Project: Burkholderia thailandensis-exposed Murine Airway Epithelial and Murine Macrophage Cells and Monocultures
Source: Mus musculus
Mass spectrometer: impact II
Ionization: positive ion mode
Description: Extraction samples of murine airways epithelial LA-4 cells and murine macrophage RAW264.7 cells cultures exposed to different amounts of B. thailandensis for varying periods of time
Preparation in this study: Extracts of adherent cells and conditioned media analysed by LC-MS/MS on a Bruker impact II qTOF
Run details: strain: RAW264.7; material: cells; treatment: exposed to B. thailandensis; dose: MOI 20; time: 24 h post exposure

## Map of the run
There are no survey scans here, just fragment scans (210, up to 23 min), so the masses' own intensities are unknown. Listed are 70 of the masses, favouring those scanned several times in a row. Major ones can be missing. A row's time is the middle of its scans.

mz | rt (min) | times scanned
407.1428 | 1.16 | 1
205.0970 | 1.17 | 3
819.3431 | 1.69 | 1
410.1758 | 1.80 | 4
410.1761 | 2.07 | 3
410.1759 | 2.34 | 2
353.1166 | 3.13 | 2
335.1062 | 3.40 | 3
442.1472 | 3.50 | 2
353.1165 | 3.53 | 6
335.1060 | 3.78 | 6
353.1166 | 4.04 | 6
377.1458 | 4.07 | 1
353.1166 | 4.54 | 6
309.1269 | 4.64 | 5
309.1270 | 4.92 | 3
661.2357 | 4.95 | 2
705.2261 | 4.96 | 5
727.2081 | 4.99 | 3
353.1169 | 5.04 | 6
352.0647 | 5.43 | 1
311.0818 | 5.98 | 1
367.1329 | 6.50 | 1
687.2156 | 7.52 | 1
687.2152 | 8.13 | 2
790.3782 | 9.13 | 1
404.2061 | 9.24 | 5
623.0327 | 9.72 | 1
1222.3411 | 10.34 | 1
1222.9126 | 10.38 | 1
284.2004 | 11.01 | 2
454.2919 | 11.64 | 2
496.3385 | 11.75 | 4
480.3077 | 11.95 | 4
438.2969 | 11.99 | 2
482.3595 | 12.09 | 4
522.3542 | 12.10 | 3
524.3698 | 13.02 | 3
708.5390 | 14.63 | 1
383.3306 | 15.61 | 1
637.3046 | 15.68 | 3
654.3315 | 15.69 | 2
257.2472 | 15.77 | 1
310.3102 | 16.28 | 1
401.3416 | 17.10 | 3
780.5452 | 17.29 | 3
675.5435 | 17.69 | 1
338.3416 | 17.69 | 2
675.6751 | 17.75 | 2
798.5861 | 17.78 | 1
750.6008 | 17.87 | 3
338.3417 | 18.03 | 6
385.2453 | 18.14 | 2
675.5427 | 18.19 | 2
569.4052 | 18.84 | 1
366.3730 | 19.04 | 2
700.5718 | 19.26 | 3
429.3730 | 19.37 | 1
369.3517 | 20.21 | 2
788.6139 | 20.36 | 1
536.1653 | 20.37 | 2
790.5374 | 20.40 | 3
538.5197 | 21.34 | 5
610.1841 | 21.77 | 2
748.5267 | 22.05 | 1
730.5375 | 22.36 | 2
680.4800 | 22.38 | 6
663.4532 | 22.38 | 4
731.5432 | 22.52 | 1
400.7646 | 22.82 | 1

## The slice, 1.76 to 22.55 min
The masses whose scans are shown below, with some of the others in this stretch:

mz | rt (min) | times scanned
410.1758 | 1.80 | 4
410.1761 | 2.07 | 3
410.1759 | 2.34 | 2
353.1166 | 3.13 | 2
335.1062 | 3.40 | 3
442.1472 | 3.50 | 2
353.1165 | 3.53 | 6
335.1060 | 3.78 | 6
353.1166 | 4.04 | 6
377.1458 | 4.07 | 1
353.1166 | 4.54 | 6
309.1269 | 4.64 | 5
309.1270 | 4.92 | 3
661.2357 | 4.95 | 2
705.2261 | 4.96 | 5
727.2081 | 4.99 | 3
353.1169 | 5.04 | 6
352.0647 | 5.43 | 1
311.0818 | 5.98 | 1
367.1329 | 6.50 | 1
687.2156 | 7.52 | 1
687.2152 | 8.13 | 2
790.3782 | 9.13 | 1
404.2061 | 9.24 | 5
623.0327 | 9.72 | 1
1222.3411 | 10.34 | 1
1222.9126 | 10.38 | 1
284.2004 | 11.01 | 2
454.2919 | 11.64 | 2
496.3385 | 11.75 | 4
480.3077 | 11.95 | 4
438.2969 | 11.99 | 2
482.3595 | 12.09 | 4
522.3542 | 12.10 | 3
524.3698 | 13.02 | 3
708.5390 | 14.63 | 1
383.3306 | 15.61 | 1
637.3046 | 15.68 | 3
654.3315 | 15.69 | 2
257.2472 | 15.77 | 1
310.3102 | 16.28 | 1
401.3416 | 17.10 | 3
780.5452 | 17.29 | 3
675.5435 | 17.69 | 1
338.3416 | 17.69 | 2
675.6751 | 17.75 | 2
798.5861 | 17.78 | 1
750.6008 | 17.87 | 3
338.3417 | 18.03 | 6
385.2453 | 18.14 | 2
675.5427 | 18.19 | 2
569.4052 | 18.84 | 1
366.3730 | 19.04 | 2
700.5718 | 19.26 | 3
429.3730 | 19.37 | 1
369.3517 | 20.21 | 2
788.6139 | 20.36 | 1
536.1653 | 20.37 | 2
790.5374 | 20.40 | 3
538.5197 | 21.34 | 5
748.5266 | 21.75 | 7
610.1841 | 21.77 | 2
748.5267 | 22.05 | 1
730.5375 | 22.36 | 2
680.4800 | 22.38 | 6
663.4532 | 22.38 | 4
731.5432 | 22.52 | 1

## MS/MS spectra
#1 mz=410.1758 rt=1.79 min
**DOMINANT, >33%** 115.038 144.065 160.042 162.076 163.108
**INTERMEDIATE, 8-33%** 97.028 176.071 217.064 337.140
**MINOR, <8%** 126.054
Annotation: Likely magnesium adduct ion: MgC17H31O8Na+.

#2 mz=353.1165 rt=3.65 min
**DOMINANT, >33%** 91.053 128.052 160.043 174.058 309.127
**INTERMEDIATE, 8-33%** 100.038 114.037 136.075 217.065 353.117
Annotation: [M+H]+ of C16H20N2O5S, probably Benzylpenicilloic acid, CC1(C)SC(C(NC(=O)Cc2ccccc2)C(=O)O)NC1C(=O)O.
Candidates for C16H20N2O5S [M+H]+, with the chance of each: Benzylpenicilloic acid, CC1(C)SC(C(NC(=O)Cc2ccccc2)C(=O)O)NC1C(=O)O (70%) | CC1(C)C(C(=O)O)N2C(=O)C(NC(=O)Cc3ccccc3)C2[SH]1O (7%) | something else (23%)
Fragment ions: 353.117 C16H21N2O5S+ (precursor) | 309.127 C15H21N2O3S+ loss of CO2 | 174.058 C7H12NO2S+ loss of C9H9NO3 | 160.043 C6H10NO2S+ from *C1NC(C(=O)O)C(C)(C)S1 | 136.075 C8H10NO+ from *NC(=O)Cc1ccccc1 | 128.052 C6H10NS+ | 114.037 C5H8NS+ | 100.038 C4H6NO2+ | 91.053 C7H7+ benzyl/tropylium

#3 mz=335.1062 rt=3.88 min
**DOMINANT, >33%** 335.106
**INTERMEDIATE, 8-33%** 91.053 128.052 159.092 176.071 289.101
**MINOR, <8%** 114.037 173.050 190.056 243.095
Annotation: Composition C16H19N2O4S+; not identified further.
Fragment ions: 335.106 C16H19N2O4S+ (precursor) | 176.071 C10H10NO2+ loss of C6H9NO2S | 159.092 C10H11N2+ loss of C6H8O4S | 128.052 C6H10NS+ | 114.037 C5H8NS+ | 91.053 C7H7+

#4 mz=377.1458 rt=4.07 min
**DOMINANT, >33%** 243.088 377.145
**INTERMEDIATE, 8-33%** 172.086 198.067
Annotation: [M+H]+ of C17H20N4O6; best candidate, uncertain: Riboflavin, Cc1cc2nc3c(=O)[nH]c(=O)nc-3n(CC(O)C(O)C(O)CO)c2cc1C. Class: Pteridines and derivatives.
Candidates for C17H20N4O6 [M+H]+, with the chance of each: Riboflavin, Cc1cc2nc3c(=O)[nH]c(=O)nc-3n(CC(O)C(O)C(O)CO)c2cc1C (70%) | Cc1cc2nc3[nH]c(=O)n(CC(O)C(O)C(O)CO)c(=O)c3nc2cc1C (10%) | Cc1cccc2c1nc1c(=O)n(C)c(=O)nc-1n2CC(O)C(O)C(O)CO (7%) | Cc1cc2nc(-c3nnco3)c(=O)n(CC(O)C(O)C(O)CO)c2cc1C (4%) | something else (9%)
Fragment ions: 377.145 C17H21N4O6+ (precursor) | 172.086 C10H10N3+

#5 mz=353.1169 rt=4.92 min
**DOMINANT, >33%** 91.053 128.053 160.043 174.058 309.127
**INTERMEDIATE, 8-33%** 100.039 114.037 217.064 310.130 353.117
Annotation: [M+H]+ of C16H20N2O5S, probably Benzylpenicilloic acid, CC1(C)SC(C(NC(=O)Cc2ccccc2)C(=O)O)NC1C(=O)O.
Candidates for C16H20N2O5S [M+H]+, with the chance of each: Benzylpenicilloic acid, CC1(C)SC(C(NC(=O)Cc2ccccc2)C(=O)O)NC1C(=O)O (70%) | CC1(C)C(C(=O)O)N2C(=O)C(NC(=O)Cc3ccccc3)C2[SH]1O (7%) | something else (23%)
Fragment ions: 353.117 C16H21N2O5S+ (precursor) | 309.127 C15H21N2O3S+ loss of CO2 | 217.064 C8H13N2O3S+ loss of C8H8O2 | 174.058 C7H12NO2S+ loss of C9H9NO3 | 160.043 C6H10NO2S+ from *C1NC(C(=O)O)C(C)(C)S1 | 128.053 C6H10NS+ | 114.037 C5H8NS+ | 100.039 C4H6NO2+ | 91.053 C7H7+ benzyl/tropylium

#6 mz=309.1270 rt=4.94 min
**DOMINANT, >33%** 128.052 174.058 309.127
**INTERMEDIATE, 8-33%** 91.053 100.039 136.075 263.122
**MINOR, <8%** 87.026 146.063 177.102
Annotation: [M+H]+ of C15H20N2O3S, probably benzylpenilloic acid, CC1(C)SC(CNC(=O)Cc2ccccc2)NC1C(=O)O.
Candidates for C15H20N2O3S [M+H]+, with the chance of each: benzylpenilloic acid, CC1(C)SC(CNC(=O)Cc2ccccc2)NC1C(=O)O (79%) | something else (21%)
Fragment ions: 309.127 C15H21N2O3S+ (precursor) | 177.102 C10H13N2O+ loss of C5H8O2S | 174.058 C7H12NO2S+ from *CC1NC(C(=O)O)C(C)(C)S1 | 146.063 C6H12NOS+ loss of C9H9NO2 | 136.075 C8H10NO+ from *NC(=O)Cc1ccccc1 | 128.052 C6H10NS+ loss of C9H11NO3 | 100.039 C4H6NO2+ | 91.053 C7H7+ benzyl/tropylium | 87.026 C4H7S+

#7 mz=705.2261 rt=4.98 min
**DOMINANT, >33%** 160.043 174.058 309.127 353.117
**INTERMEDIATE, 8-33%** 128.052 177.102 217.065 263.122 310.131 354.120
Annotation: Elutes with scan 5, and together they fit one molecule, C16H20N2O5S, as [M+H]+ there and [2M+H]+ here. That would make the ion C32H41N4O10S2+.
Fragment ions: 177.102 C10H13N2O+ | 174.058 C7H12NO2S+ | 160.043 C6H10NO2S+ | 128.052 C6H10NS+

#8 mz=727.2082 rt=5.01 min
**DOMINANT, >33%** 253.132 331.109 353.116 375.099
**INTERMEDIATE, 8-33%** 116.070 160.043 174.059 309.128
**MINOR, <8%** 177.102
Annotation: Comes out with scan 5, and together they fit one molecule, C16H20N2O5S, as [M+H]+ there and [2M+Na]+ here. So this ion is probably C32H40N4NaO10S2+.
Fragment ions: 177.102 C10H13N2O+ | 160.043 C6H10NO2S+ | 116.070 C5H10NO2+

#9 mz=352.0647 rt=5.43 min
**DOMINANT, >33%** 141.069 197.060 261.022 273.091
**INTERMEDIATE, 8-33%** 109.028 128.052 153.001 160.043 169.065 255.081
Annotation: Small ions: 141.069 C11H9+. Tentative formulas, best first: C16H15FNO5S+ 0.50. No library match.

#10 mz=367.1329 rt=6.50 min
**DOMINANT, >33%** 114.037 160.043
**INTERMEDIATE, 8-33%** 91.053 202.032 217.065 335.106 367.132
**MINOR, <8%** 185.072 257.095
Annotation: [M+H]+ of C17H22N2O5S; best candidate, uncertain: COC(=O)C(NC(=O)Cc1ccccc1)C1NC(C(=O)O)C(C)(C)S1. A better scan would help confirm this.
Candidates for C17H22N2O5S [M+H]+, with the chance of each: COC(=O)C(NC(=O)Cc1ccccc1)C1NC(C(=O)O)C(C)(C)S1 (61%) | something else (39%)
Fragment ions: 367.132 C17H23N2O5S+ (precursor) | 335.106 C16H19N2O4S+ loss of CH4O | 257.095 C11H17N2O3S+ loss of C6H6O2 | 202.032 C11H8NOS+ loss of C6H15NO4 | 185.072 C8H13N2OS+ loss of C9H10O4 | 160.043 C6H10NO2S+ | 114.037 C5H8NS+ | 91.053 C7H7+

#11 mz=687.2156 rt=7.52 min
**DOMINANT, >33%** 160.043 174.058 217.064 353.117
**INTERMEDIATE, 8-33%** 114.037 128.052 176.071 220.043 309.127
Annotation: [M+H]+ of C32H38N4O9S2; a weak lead is CC1(C)SC(C(NC(=O)Cc2ccccc2)C(=O)N2C(C(NC(=O)Cc3ccccc3)C(=O)O)SC(C)(C)C2C(=O)O)NC1C(=O)O or something close to it.
Fragment ions: 174.058 C7H12NO2S+ | 160.043 C6H10NO2S+ | 128.052 C6H10NS+ | 114.037 C5H8NS+

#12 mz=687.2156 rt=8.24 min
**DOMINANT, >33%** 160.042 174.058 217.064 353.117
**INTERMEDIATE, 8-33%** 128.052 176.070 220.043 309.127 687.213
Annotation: [M+H]+ of C32H38N4O9S2; a weak lead is CC1(C)SC(C(NC(=O)Cc2ccccc2)C(=O)N2C(C(NC(=O)Cc3ccccc3)C(=O)O)SC(C)(C)C2C(=O)O)NC1C(=O)O or something close to it.
Fragment ions: 687.213 C32H39N4O9S2+ (precursor) | 176.070 C10H10NO2+ | 174.058 C7H12NO2S+ | 160.042 C6H10NO2S+ | 128.052 C6H10NS+

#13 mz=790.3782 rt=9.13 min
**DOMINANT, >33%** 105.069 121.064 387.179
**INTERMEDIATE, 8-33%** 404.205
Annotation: [2M+NH4]+ of C22H26O6; best candidate, uncertain: Cc1ccc(C2OC3COC(c4ccc(C)cc4)OC3C(C(O)CO)O2)cc1. Another ion of the same compound would help confirm this.
Fragment ions: 404.205 C22H30NO6+ | 387.179 C22H27O6+ | 121.064 C8H9O+ | 105.069 C8H9+

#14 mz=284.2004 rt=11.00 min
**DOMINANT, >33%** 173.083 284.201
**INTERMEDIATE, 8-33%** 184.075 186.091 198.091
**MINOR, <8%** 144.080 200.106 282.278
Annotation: [M+H]+ of C19H25NO; a weak lead is 3-methyl-2-[(E)-non-2-enyl]-1H-quinolin-4-one, CCCCCCC=CCc1[nH]c2ccccc2c(=O)c1C or something close to it.
Candidates for C19H25NO [M+H]+, with the chance of each: 3-methyl-2-[(E)-non-2-enyl]-1H-quinolin-4-one, CCCCCCC=CCc1[nH]c2ccccc2c(=O)c1C (30%) | something else (70%)
Fragment ions: 284.201 C19H26NO+ (precursor) | 200.106 C13H14NO+ loss of C6H12 | 198.091 C13H12NO+ loss of C6H14 | 186.091 C12H12NO+ loss of C7H14 | 184.075 C12H10NO+ loss of C7H16 | 144.080 C10H10N+ loss of C9H16O

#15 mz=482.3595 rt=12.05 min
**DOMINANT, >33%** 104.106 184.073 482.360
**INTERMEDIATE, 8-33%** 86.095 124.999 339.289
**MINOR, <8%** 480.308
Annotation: Probably LPC O-16:0, C24H52NO6P, as [M+H]+.
Fragment ions: 482.360 C24H53NO6P+ (precursor) | 339.289 C21H39O3+ | 184.073 C5H15NO4P+ | 124.999 C2H6O4P+ | 104.106 C5H14NO+ | 86.095 C5H12N+

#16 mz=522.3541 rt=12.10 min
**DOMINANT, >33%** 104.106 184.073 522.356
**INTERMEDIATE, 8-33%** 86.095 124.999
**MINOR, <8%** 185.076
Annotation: Lipid: LPC 18:1 (C26H52NO7P, [M+H]+). The chain is known only by its carbons and double bonds.
Fragment ions: 522.356 C26H53NO7P+ (precursor) | 124.999 C2H6O4P+ | 104.106 C5H14NO+ | 86.095 C5H12N+

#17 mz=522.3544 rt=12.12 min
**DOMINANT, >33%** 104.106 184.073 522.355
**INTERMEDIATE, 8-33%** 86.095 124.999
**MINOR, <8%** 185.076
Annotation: [M+H]+ of LPC 18:1, C26H52NO7P (rule-based lipid annotation). Double-bond position and branching are not determined.
Fragment ions: 522.355 C26H53NO7P+ (precursor) | 124.999 C2H6O4P+ | 104.106 C5H14NO+ | 86.095 C5H12N+

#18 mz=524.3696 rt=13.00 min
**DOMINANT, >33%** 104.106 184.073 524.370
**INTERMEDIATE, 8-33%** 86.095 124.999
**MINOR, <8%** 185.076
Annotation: Level 3: LPC 18:0 | C26H54NO7P | [M+H]+.
Fragment ions: 524.370 C26H55NO7P+ (precursor) | 124.999 C2H6O4P+ | 104.106 C5H14NO+ | 86.095 C5H12N+

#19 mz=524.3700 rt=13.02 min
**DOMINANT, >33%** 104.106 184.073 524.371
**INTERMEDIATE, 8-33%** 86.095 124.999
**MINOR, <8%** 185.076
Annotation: Level 3: LPC 18:0 | C26H54NO7P | [M+H]+.
Fragment ions: 524.371 C26H55NO7P+ (precursor) | 124.999 C2H6O4P+ | 104.106 C5H14NO+ | 86.095 C5H12N+

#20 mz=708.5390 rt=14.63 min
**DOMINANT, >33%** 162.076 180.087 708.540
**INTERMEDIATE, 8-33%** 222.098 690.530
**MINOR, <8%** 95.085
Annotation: [M+H]+ of C41H73NO8; probably Bacteriohopanetetrol carbapseudopentose ether, CC(CCC(O)C(O)C(O)COC1C(N)C(O)C(O)C1(O)CO)C1CCC2(C)C1CCC1(C)C2CCC2C3(C)CCCC(C)(C)C3CCC21C or a near isomer.
Candidates for C41H73NO8 [M+H]+, with the chance of each: Bacteriohopanetetrol carbapseudopentose ether, CC(CCC(O)C(O)C(O)COC1C(N)C(O)C(O)C1(O)CO)C1CCC2(C)C1CCC1(C)C2CCC2C3(C)CCCC(C)(C)C3CCC21C (22%) | something else (78%)
Fragment ions: 708.540 C41H74NO8+ (precursor) | 690.530 C41H72NO7+ loss of H2O | 180.087 C6H14NO5+ | 162.076 C6H12NO4+ | 95.085 C7H11+

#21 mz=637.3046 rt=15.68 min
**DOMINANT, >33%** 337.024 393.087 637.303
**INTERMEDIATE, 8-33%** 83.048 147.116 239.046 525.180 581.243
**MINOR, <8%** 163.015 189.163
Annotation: Best ion formula, uncertain: C33H51O8P2+.
Fragment ions: 637.303 C33H51O8P2+ (precursor) | 581.243 C29H43O8P2+ loss of C4H8 | 525.180 C25H35O8P2+ loss of C8H16 | 189.163 C14H21+ | 163.015 C5H8O4P+ | 147.116 C11H15+ | 83.048 C5H7O+

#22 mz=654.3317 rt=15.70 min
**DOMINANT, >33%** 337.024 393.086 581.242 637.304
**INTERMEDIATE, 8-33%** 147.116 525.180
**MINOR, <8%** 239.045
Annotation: Best ion formula, uncertain: C33H54NO8P2+. Class: Organic phosphoric acids and derivatives.
Fragment ions: 637.304 C33H51O8P2+ loss of NH3 | 581.242 C29H43O8P2+ loss of C4H11N | 525.180 C25H35O8P2+ loss of C8H19N | 239.045 C11H12O4P+ | 147.116 C11H15+

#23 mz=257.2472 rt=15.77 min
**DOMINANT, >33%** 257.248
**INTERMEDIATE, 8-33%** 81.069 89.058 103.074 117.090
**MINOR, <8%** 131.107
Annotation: [M+H]+ of C16H32O2; a weak lead is Ethyl myristate, CCCCCCCCCCCCCC(=O)OCC or something close to it.
Candidates for C16H32O2 [M+H]+, with the chance of each: Ethyl myristate, CCCCCCCCCCCCCC(=O)OCC (32%) | Methyl pentadecanoate, CCCCCCCCCCCCCCC(=O)OC (7%) | something else (61%)
Fragment ions: 257.248 C16H33O2+ (precursor) | 131.107 C7H15O2+ loss of C9H18 | 117.090 C6H13O2+ loss of C10H20 | 103.074 C5H11O2+ loss of C11H22 | 81.069 C6H9+

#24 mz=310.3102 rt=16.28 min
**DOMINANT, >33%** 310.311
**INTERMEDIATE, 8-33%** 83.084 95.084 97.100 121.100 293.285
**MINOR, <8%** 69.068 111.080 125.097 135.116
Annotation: Likely formula C20H39NO ([M+H]+, ion C20H40NO+).
Fragment ions: 310.311 C20H40NO+ (precursor) | 135.116 C10H15+ | 125.097 C8H13O+ loss of C12H27N | 121.100 C9H13+ | 111.080 C7H11O+ loss of C13H29N | 97.100 C7H13+ | 95.084 C7H11+ | 83.084 C6H11+ | 69.068 C5H9+

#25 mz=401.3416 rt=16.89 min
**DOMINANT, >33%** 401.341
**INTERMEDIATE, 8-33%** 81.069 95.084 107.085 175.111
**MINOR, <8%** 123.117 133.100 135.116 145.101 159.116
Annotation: [M+H]+ of C27H44O2; best candidate, uncertain: 7-Oxocholesterol, CC(C)CCCC(C)C1CCC2C3C(=O)C=C4CC(O)CCC4(C)C3CCC12C.
Candidates for C27H44O2 [M+H]+, with the chance of each: 7-Oxocholesterol, CC(C)CCCC(C)C1CCC2C3C(=O)C=C4CC(O)CCC4(C)C3CCC12C (60%) | something else (40%)
Fragment ions: 401.341 C27H45O2+ (precursor) | 175.111 C12H15O+ | 159.116 C12H15+ | 145.101 C11H13+ | 135.116 C10H15+ | 133.100 C10H13+ | 123.117 C9H15+ | 107.085 C8H11+ | 95.084 C7H11+ | 81.069 C6H9+

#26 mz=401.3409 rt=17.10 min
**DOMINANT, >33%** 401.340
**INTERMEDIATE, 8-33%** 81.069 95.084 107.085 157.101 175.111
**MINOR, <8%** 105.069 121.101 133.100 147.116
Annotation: Composition C27H45O2+; not identified further. Class: Steroids and steroid derivatives.
Fragment ions: 401.340 C27H45O2+ (precursor) | 175.111 C12H15O+ | 157.101 C12H13+ | 147.116 C11H15+ | 133.100 C10H13+ | 121.101 C9H13+ | 107.085 C8H11+ | 105.069 C8H9+ | 95.084 C7H11+ | 81.069 C6H9+

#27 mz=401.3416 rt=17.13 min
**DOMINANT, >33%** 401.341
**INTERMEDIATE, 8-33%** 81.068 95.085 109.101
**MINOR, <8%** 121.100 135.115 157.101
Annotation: Composition C27H45O2+; not identified further.
Fragment ions: 401.341 C27H45O2+ (precursor) | 157.101 C12H13+ | 135.115 C10H15+ | 121.100 C9H13+ | 109.101 C8H13+ | 95.085 C7H11+ | 81.068 C6H9+

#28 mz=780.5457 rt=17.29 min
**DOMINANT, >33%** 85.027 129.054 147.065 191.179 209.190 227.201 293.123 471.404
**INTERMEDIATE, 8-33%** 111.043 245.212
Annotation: Composition C40H78NO13+; not identified further.
Fragment ions: 471.404 C28H55O5+ | 293.123 C12H21O8+ | 227.201 C14H27O2+ | 209.190 C14H25O+ | 191.179 C14H23+ | 147.065 C6H11O4+ | 129.054 C6H9O3+ | 111.043 C6H7O2+ | 85.027 C4H5O2+

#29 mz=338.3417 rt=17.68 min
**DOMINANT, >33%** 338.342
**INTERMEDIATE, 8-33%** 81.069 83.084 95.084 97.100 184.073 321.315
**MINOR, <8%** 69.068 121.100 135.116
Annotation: The ion is best explained as C22H44NO+.
Fragment ions: 338.342 C22H44NO+ (precursor) | 321.315 C22H41O+ loss of NH3 | 135.116 C10H15+ | 121.100 C9H13+ | 97.100 C7H13+ | 95.084 C7H11+ | 83.084 C6H11+ | 81.069 C6H9+

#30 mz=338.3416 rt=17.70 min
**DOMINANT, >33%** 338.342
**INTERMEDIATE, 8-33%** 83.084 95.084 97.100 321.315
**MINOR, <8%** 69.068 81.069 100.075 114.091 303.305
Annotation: Composition C22H44NO+; not identified further. Class: Fatty Acyls.
Fragment ions: 338.342 C22H44NO+ (precursor) | 321.315 C22H41O+ loss of NH3 | 114.091 C6H12NO+ | 100.075 C5H10NO+ | 97.100 C7H13+ | 95.084 C7H11+ | 83.084 C6H11+ | 81.069 C6H9+ | 69.068 C5H9+

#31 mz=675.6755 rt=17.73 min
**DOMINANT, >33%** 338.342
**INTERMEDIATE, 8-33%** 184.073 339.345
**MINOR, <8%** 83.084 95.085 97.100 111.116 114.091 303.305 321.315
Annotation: Best ion formula, uncertain: C44H87N2O2+.
Fragment ions: 338.342 C22H44NO+ | 321.315 C22H41O+ | 303.305 C22H39+ | 114.091 C6H12NO+ | 111.116 C8H15+ | 97.100 C7H13+ | 95.085 C7H11+ | 83.084 C6H11+

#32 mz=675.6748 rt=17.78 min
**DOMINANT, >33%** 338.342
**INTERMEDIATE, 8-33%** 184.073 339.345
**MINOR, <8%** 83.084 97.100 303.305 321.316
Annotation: Composition C44H87N2O2+; not identified further. Class: Fatty Acyls.
Fragment ions: 338.342 C22H44NO+ | 97.100 C7H13+ | 83.084 C6H11+

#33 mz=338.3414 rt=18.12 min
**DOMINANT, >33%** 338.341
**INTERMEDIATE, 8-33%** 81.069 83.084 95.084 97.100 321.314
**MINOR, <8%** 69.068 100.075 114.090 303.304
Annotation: Level 3: C22H43NO | [M+H]+ | FA 22:1 amide or isomer.
Fragment ions: 338.341 C22H44NO+ (precursor) | 321.314 C22H41O+ loss of NH3 | 303.304 C22H39+ loss of H2O + NH3 | 114.090 C6H12NO+ | 100.075 C5H10NO+ | 97.100 C7H13+ | 95.084 C7H11+ | 83.084 C6H11+ | 81.069 C6H9+ | 69.068 C5H9+

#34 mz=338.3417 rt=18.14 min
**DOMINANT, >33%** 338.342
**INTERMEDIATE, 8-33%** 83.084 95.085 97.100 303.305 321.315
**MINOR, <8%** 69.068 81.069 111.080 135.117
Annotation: [M+H]+ of C22H43NO. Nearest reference: FA 22:1 amide; the fit is partial.
Fragment ions: 338.342 C22H44NO+ (precursor) | 321.315 C22H41O+ loss of NH3 | 135.117 C10H15+ | 111.080 C7H11O+ | 97.100 C7H13+ | 95.085 C7H11+ | 83.084 C6H11+ | 81.069 C6H9+ | 69.068 C5H9+

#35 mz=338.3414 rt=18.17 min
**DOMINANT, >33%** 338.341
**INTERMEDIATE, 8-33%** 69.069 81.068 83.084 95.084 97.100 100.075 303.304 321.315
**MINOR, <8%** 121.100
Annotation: Level 3: C22H43NO | [M+H]+ | FA 22:1 amide or isomer. Double-bond position and branching are not determined.
Fragment ions: 338.341 C22H44NO+ (precursor) | 321.315 C22H41O+ loss of NH3 | 303.304 C22H39+ loss of H2O + NH3 | 121.100 C9H13+ | 100.075 C5H10NO+ | 97.100 C7H13+ | 95.084 C7H11+ | 83.084 C6H11+ | 81.068 C6H9+ | 69.069 C5H9+

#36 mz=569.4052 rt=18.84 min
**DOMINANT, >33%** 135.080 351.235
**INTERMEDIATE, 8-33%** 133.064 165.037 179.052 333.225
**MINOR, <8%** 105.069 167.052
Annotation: Best ion formula, uncertain: C33H61O3S2+.
Candidates for C33H60O3S2 [M+H]+, with the chance of each: Cc1cc(CSCCCCCCCCCCCCO)cc(CSCCCCCCCCCCCCO)c1O (in silico) (14%) | something else (86%)
Fragment ions: 179.052 C10H11OS+ | 167.052 C9H11OS+ | 165.037 C9H9OS+ | 135.080 C9H11O+ | 133.064 C9H9O+ | 105.069 C8H9+

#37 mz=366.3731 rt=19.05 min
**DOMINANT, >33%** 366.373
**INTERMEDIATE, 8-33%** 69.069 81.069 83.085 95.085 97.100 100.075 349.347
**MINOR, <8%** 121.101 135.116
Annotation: Composition C24H48NO+; not identified further.
Fragment ions: 366.373 C24H48NO+ (precursor) | 135.116 C10H15+ | 121.101 C9H13+ | 100.075 C5H10NO+ | 97.100 C7H13+ | 95.085 C7H11+ | 83.085 C6H11+ | 81.069 C6H9+ | 69.069 C5H9+

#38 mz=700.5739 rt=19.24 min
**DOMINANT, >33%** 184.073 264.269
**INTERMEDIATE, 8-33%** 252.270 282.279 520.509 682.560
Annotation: Level 3: HexCer 18:1;O2/16:0 | C40H77NO8 | [M+H]+.
Fragment ions: 682.560 C40H76NO7+ loss of H2O | 520.509 C34H66NO2+ loss of C6H12O6 | 282.279 C18H36NO+ | 264.269 C18H34N+

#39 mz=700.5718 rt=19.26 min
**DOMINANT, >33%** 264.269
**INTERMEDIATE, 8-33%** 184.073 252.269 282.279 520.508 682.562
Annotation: Fragments are those of a hexosylceramide. Mass fits HexCer 18:1;O2/16:0, C40H77NO8, as [M+H]+.
Fragment ions: 682.562 C40H76NO7+ loss of H2O | 520.508 C34H66NO2+ loss of C6H12O6 | 282.279 C18H36NO+ | 264.269 C18H34N+

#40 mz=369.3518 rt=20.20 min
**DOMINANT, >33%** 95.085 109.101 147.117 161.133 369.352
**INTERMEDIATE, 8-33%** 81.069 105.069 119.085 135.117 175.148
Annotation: Composition C27H45+; not identified further.
Fragment ions: 369.352 C27H45+ (precursor) | 161.133 C12H17+ | 147.117 C11H15+ | 135.117 C10H15+ | 119.085 C9H11+ | 109.101 C8H13+ | 105.069 C8H9+ | 95.085 C7H11+ | 81.069 C6H9+

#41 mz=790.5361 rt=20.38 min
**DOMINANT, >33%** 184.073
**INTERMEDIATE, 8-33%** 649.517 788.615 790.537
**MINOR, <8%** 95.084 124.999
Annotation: Composition C45H77NO8P+; not identified further.
Fragment ions: 790.537 C45H77NO8P+ (precursor) | 649.517 C43H69O4+ loss of C2H8NO4P | 124.999 C2H6O4P+ | 95.084 C7H11+

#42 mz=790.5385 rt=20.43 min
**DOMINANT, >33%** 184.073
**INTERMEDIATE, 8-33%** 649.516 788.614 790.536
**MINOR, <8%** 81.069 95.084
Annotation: Composition C45H77NO8P+; not identified further.
Fragment ions: 790.536 C45H77NO8P+ (precursor) | 649.516 C43H69O4+ loss of C2H8NO4P | 95.084 C7H11+ | 81.069 C6H9+

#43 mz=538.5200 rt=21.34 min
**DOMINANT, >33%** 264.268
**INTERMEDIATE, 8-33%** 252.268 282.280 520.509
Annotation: [M+H]+ of Cer 18:1;O2/16:0, C34H67NO3 (rule-based lipid annotation).
Fragment ions: 520.509 C34H66NO2+ loss of H2O | 264.268 C18H34N+ | 252.268 C17H34N+

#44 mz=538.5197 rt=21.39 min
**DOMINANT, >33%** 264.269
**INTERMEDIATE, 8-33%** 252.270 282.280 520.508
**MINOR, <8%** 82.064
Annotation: ceramide; Cer 18:1;O2/16:0; C34H67NO3; [M+H]+.
Fragment ions: 520.508 C34H66NO2+ loss of H2O | 264.269 C18H34N+ | 82.064 C5H8N+

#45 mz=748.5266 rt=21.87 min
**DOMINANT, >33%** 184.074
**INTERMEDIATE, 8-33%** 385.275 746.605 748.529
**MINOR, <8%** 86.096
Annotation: Composition C43H75NO7P+; not identified further.
Fragment ions: 748.529 C43H75NO7P+ (precursor) | 86.096 C5H12N+

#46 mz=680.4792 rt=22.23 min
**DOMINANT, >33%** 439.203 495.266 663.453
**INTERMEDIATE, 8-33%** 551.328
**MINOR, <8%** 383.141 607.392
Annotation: [M+NH4]+ of C42H63O4P, probably Tris(2,4-di-tert-butylphenyl)phosphate, CC(C)(C)c1ccc(OP(=O)(Oc2ccc(C(C)(C)C)cc2C(C)(C)C)Oc2ccc(C(C)(C)C)cc2C(C)(C)C)c(C(C)(C)C)c1. Class: Organic phosphoric acids and derivatives.
Candidates for C42H63O4P [M+NH4]+, with the chance of each: Tris(2,4-di-tert-butylphenyl)phosphate, CC(C)(C)c1ccc(OP(=O)(Oc2ccc(C(C)(C)C)cc2C(C)(C)C)Oc2ccc(C(C)(C)C)cc2C(C)(C)C)c(C(C)(C)C)c1 (83%) | something else (17%)
Fragment ions: 663.453 C42H64O4P+ loss of NH3 | 607.392 C38H56O4P+ loss of C4H11N | 551.328 C34H48O4P+ loss of C8H19N | 495.266 C30H40O4P+ loss of C12H27N | 439.203 C26H32O4P+ | 383.141 C22H24O4P+

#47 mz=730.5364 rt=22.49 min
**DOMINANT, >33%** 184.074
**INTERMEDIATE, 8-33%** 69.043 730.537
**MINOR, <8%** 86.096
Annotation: Likely formula C40H76NO8P ([M+H]+, ion C40H77NO8P+).
Fragment ions: 730.537 C40H77NO8P+ (precursor) | 86.096 C5H12N+

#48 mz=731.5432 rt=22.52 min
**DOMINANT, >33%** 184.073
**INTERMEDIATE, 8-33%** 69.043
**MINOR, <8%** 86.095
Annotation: Probably PC 32:2, C40H76NO8P, as [M+H]+. The selected precursor is its M+1 isotope peak.

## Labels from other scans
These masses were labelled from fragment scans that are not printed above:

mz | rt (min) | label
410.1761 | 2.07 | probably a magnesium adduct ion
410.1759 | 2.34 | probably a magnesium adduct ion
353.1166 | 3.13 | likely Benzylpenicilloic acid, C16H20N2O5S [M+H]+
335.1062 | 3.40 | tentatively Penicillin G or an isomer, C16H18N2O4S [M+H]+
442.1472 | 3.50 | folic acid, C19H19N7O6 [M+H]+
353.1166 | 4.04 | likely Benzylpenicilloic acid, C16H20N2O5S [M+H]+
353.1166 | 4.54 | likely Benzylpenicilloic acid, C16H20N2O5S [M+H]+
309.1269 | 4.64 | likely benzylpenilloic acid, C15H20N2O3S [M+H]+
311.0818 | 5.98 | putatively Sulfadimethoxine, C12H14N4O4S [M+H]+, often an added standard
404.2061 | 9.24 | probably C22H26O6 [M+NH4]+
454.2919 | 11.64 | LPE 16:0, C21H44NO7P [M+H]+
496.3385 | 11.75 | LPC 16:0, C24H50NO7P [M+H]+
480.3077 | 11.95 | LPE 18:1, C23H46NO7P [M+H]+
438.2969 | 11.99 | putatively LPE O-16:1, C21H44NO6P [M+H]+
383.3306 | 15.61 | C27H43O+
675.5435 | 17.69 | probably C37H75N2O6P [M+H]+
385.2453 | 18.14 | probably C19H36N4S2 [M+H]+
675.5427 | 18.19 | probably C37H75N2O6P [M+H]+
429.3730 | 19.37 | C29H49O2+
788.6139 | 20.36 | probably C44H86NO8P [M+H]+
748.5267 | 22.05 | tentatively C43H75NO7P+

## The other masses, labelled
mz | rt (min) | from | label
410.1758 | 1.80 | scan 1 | probably a magnesium adduct ion
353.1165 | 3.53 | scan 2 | likely Benzylpenicilloic acid, C16H20N2O5S [M+H]+
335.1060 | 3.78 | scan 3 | C16H19N2O4S+
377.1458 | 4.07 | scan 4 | tentatively Riboflavin, C17H20N4O6 [M+H]+
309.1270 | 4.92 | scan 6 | likely benzylpenilloic acid, C15H20N2O3S [M+H]+
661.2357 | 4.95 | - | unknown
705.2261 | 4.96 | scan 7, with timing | probably [2M+H]+ of the molecule that gives 353.1169 (likely Benzylpenicilloic acid)
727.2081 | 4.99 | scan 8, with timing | probably [2M+Na]+ of the molecule that gives 353.1169 (likely Benzylpenicilloic acid)
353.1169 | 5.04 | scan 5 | likely Benzylpenicilloic acid, C16H20N2O5S [M+H]+
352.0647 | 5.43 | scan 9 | unknown
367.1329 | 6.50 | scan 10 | tentatively COC(=O)C(NC(=O)Cc1ccccc1)C1NC(C(=O)O)C(C)(C)S1, C17H22N2O5S [M+H]+
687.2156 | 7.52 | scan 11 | tentatively CC1(C)SC(C(NC(=O)Cc2ccccc2)C(=O)N2C(C(NC(=O)Cc3ccccc3)C(=O)O)SC(C)(C)C2C(=O)O)NC1C(=O)O or an isomer, C32H38N4O9S2 [M+H]+
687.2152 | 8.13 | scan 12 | tentatively CC1(C)SC(C(NC(=O)Cc2ccccc2)C(=O)N2C(C(NC(=O)Cc3ccccc3)C(=O)O)SC(C)(C)C2C(=O)O)NC1C(=O)O or an isomer, C32H38N4O9S2 [M+H]+
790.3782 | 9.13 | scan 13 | tentatively Cc1ccc(C2OC3COC(c4ccc(C)cc4)OC3C(C(O)CO)O2)cc1, C22H26O6 [2M+NH4]+
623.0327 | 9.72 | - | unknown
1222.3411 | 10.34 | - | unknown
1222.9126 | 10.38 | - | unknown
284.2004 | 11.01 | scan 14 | tentatively 3-methyl-2-[(E)-non-2-enyl]-1H-quinolin-4-one or an isomer, C19H25NO [M+H]+
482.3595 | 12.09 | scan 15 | likely LPC O-16:0, C24H52NO6P [M+H]+
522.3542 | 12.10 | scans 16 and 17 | LPC 18:1, C26H52NO7P [M+H]+
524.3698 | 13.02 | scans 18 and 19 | LPC 18:0, C26H54NO7P [M+H]+
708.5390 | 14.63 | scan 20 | likely Bacteriohopanetetrol carbapseudopentose ether or an isomer, C41H73NO8 [M+H]+
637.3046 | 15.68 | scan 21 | tentatively C33H51O8P2+
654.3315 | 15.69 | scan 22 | tentatively C33H54NO8P2+
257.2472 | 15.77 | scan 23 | tentatively Ethyl myristate or an isomer, C16H32O2 [M+H]+
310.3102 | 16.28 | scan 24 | probably C20H39NO [M+H]+
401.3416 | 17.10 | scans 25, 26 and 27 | tentatively 7-Oxocholesterol, C27H44O2 [M+H]+
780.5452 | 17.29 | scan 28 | C40H78NO13+
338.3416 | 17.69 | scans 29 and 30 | C22H44NO+
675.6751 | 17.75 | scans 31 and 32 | tentatively C44H87N2O2+
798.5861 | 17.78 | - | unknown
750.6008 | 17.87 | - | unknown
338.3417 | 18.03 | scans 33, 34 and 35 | tentatively FA 22:1 amide or an isomer, C22H43NO [M+H]+, usually a lab contaminant
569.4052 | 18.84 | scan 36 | tentatively C33H61O3S2+
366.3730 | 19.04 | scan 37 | C24H48NO+
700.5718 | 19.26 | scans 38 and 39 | HexCer 18:1;O2/16:0, C40H77NO8 [M+H]+
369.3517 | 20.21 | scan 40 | C27H45+
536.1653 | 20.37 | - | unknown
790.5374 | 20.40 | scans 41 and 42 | C45H77NO8P+
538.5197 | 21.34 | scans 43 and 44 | Cer 18:1;O2/16:0, C34H67NO3 [M+H]+
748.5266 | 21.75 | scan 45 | C43H75NO7P+
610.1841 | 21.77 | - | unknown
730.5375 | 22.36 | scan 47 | probably C40H76NO8P [M+H]+
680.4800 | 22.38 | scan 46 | likely Tris(2,4-di-tert-butylphenyl)phosphate, C42H63O4P [M+NH4]+, usually a lab contaminant
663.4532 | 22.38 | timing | probably [M+H]+ of the molecule that gives 680.4800 (likely Tris(2,4-di-tert-butylphenyl)phosphate), usually a lab contaminant
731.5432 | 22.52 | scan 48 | perhaps an isotope peak of C40H77NO8P+

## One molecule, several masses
- At 5.04 min, 3 masses probably come from one molecule, likely Benzylpenicilloic acid (C16H20N2O5S): 353.1169 [M+H]+, 705.2261 [2M+H]+ and 727.2081 [2M+Na]+.
- At 22.38 min, 2 masses probably come from one molecule, likely Tris(2,4-di-tert-butylphenyl)phosphate (C42H63O4P), usually a lab contaminant: 680.4800 [M+NH4]+ and 663.4532 [M+H]+.